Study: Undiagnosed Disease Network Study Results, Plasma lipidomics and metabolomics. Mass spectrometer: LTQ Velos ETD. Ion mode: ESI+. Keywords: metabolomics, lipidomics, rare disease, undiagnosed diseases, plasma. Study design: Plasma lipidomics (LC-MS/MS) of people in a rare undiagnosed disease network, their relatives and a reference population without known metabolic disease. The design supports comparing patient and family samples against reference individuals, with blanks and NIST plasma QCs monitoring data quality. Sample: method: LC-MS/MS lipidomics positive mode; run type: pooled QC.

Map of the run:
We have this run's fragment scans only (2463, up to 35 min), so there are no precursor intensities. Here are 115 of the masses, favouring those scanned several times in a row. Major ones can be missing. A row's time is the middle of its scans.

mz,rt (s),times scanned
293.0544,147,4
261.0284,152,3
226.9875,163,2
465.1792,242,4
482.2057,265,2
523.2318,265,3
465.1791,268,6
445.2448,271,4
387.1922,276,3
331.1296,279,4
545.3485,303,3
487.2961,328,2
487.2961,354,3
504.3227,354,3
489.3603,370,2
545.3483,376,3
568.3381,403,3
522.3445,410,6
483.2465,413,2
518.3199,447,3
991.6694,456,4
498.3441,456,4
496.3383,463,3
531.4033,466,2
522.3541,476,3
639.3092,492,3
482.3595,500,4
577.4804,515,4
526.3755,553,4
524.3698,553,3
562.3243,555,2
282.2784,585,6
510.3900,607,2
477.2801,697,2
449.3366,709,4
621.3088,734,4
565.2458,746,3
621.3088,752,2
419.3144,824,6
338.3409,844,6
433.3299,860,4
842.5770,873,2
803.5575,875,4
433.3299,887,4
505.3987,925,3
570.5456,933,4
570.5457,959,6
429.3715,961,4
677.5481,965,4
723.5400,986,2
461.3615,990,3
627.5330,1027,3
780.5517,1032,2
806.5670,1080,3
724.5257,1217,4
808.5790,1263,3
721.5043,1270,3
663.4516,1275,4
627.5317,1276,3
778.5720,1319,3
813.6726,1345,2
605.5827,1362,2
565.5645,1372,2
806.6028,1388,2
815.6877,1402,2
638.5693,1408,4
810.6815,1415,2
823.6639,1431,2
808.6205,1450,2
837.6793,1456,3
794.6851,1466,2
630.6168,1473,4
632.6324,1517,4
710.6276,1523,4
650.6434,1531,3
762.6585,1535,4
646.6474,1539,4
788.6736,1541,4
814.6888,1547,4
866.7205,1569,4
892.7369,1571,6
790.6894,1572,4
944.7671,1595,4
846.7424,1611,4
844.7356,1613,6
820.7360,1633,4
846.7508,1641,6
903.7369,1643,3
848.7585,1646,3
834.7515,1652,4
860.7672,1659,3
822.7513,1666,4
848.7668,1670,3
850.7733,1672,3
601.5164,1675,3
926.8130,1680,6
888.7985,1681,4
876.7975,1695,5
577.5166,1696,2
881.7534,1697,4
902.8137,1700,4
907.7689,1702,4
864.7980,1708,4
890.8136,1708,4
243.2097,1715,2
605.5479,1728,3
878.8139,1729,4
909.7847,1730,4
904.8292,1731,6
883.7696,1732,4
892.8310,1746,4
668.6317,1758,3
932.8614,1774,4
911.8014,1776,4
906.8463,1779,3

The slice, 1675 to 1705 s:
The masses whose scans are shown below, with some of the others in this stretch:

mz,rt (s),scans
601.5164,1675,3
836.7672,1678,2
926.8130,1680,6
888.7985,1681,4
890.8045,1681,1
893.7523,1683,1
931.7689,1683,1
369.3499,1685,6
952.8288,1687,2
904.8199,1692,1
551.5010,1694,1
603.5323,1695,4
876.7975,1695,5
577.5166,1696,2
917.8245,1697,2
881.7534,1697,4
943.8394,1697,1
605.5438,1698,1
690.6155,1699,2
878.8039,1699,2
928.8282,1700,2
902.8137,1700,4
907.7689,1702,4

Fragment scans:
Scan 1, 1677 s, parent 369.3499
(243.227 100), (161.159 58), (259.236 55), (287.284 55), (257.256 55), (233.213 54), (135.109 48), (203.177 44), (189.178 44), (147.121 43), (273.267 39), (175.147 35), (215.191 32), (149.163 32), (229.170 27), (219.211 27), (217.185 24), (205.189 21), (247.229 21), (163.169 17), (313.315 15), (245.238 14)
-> Best ion formula, uncertain: C27H45+. A better scan would help confirm this. Some main peaks are unassigned, so the spectrum may be mixed.

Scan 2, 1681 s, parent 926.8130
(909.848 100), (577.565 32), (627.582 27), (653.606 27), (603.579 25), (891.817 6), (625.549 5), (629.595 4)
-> Best ion formula, uncertain: C59H108NO6+.

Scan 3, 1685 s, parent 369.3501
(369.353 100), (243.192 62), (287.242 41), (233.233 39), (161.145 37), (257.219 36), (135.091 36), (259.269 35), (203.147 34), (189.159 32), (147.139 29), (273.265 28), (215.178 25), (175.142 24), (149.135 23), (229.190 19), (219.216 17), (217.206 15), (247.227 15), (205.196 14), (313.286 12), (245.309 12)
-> Best ion formula, uncertain: C27H45+. A better scan would help confirm this. Some main peaks are unassigned, so the spectrum may be mixed.

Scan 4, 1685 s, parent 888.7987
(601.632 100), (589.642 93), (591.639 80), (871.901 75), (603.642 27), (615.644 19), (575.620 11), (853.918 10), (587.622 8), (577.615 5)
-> Best ion formula, uncertain: C56H106NO6+.

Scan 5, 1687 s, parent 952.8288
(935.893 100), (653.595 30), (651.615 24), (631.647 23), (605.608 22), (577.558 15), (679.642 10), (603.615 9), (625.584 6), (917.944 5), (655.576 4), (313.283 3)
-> The ion is C61H110NO6+. A better scan would help confirm this.

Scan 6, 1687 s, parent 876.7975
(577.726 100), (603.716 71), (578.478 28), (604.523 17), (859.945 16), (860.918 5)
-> The ion is C55H106NO6+. A better scan would help confirm this.

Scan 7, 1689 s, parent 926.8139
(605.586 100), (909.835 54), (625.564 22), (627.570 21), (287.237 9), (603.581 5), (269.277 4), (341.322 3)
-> Best ion formula, uncertain: C59H108NO6+. Confidence 0.82.
Assigned peaks:
  287.237 C20H31O+
  605.586 C40H77O3+
  627.570 C42H75O3+

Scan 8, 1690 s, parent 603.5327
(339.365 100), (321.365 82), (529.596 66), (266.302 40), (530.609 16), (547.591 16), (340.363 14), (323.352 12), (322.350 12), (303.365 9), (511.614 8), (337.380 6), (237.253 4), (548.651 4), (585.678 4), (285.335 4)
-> Best ion formula, uncertain: C39H71O4+. A better scan would help confirm this.

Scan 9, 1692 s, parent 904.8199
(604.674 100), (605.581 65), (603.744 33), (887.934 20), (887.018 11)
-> The ion is C57H108NO6+. The selected precursor is its M+2 isotope peak.

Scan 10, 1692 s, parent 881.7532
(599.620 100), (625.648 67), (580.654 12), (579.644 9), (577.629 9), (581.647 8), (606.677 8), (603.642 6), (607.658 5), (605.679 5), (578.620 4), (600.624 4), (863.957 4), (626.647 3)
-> The ion is C55H102NaO6+. A better scan would help confirm this.

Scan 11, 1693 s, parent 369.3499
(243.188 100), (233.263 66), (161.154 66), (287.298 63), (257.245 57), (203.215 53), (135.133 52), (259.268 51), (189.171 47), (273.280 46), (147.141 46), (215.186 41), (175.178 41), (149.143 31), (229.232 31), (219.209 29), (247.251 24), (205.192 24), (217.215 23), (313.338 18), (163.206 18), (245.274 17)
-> The ion is C27H45+. A better scan would help confirm this. Some main peaks are unassigned, so the spectrum may be mixed.

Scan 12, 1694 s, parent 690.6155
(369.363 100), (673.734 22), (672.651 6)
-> Best ion formula, uncertain: C47H80NO2+. A better scan would help confirm this.

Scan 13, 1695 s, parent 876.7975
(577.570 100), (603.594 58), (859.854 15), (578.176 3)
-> The ion is C55H106NO6+. A better scan would help confirm this.

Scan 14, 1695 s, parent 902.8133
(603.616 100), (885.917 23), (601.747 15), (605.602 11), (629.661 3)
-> The ion is C57H108NO6+. A better scan would help confirm this.

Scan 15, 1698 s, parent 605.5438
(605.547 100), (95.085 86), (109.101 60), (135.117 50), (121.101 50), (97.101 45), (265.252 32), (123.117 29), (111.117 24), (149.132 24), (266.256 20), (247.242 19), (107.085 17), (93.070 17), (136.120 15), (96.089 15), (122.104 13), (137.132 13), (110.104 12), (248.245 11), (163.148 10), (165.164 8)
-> By mass alone: 165.164 C12H21+, 163.148 C12H19+, 149.132 C11H17+, 137.132 C10H17+, 135.117 C10H15+, 123.117 C9H15+, 121.101 C9H13+, 111.117 C8H15+, 109.101 C8H13+, 107.085 C8H11+, 97.101 C7H13+, 95.085 C7H11+, 93.070 C7H9+. Ranked ion formulas (unconfirmed): C34H73N2O6+, score 0.48.

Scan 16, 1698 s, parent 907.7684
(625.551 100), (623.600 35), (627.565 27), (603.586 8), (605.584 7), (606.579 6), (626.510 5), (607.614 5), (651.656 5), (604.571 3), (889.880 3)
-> Ion C57H104NaO6+, likely [M+Na]+ of C57H104O6; structure open. Confidence 0.91. Class: Glycerolipids. A better scan would help confirm this.
Assigned peaks:
  603.586 C44H75+
  625.551 C40H74NaO3+

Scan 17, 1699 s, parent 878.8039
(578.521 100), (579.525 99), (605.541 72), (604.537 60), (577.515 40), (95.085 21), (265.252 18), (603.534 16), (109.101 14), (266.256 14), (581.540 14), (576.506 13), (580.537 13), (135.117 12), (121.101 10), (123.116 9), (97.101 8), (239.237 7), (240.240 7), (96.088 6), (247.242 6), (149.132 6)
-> Best ion formula, uncertain: C55H106NO6+. The selected precursor is its M+2 isotope peak.

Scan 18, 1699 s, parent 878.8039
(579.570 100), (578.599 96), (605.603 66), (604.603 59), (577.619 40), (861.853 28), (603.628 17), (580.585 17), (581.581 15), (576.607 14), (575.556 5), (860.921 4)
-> Best ion formula, uncertain: C55H106NO6+. Confidence 0.89. Class: Glycerolipids. The selected precursor is its M+2 isotope peak.

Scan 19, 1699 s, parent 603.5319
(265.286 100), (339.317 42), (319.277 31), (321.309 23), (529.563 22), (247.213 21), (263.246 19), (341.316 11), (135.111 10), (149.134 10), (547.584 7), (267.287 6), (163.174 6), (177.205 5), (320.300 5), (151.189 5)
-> Best ion formula, uncertain: C39H71O4+.

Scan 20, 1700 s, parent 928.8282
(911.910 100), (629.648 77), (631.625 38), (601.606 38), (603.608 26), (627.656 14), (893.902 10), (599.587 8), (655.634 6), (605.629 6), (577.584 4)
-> Best ion formula, uncertain: C59H110NO6+.

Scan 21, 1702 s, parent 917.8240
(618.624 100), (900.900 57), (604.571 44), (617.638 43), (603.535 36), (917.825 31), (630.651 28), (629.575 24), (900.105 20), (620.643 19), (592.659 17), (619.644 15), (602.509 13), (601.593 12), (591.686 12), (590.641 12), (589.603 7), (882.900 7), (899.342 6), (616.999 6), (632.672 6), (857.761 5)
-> Best ion formula, uncertain: C57H109N2O6+. Another ion of the same compound would help confirm this.

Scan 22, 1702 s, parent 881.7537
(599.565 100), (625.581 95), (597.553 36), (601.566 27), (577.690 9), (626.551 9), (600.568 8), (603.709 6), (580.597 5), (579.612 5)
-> The ion is C55H102NaO6+. A better scan would help confirm this.

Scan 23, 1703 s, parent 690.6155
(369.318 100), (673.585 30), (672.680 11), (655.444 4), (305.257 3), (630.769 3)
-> Best ion formula, uncertain: C47H80NO2+.

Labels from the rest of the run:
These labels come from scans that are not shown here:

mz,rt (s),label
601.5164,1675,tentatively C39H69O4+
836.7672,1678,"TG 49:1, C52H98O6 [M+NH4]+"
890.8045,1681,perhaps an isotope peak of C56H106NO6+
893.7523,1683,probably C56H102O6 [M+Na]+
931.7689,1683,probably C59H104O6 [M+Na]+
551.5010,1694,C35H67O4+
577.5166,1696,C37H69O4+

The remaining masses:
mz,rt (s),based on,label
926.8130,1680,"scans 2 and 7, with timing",probably [M+NH4]+ of the molecule that gives 931.7689 (C59H104O6)
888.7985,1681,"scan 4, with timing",probably [M+NH4]+ of the molecule that gives 893.7523 (C56H102O6)
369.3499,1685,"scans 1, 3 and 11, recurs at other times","tentatively C27H45+ (the spectrum may be mixed) (perhaps background, or a peak's tail)"
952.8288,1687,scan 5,probably C61H110NO6+
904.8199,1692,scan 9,perhaps an isotope peak of C57H108NO6+
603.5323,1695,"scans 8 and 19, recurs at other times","tentatively C39H71O4+ (perhaps background, or a peak's tail)"
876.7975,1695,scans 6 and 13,probably C55H106NO6+
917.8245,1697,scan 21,tentatively C57H109N2O6+
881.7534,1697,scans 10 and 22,probably C55H102NaO6+
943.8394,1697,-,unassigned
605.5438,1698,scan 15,unassigned
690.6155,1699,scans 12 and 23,tentatively C47H80NO2+
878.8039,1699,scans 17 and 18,perhaps an isotope peak of C55H106NO6+
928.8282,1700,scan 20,tentatively C59H110NO6+
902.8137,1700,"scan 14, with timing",probably [M+NH4]+ of the molecule that gives 907.7689 (C57H104O6)
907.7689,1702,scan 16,probably C57H104O6 [M+Na]+

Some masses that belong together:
- At 1683 s, 2 masses probably come from one molecule, C56H102O6: 893.7523 [M+Na]+ and 888.7985 [M+NH4]+.
- At 1683 s, 2 masses probably come from one molecule, C59H104O6: 931.7689 [M+Na]+ and 926.8130 [M+NH4]+.
- At 1702 s, 2 masses probably come from one molecule, C57H104O6: 907.7689 [M+Na]+ and 902.8137 [M+NH4]+.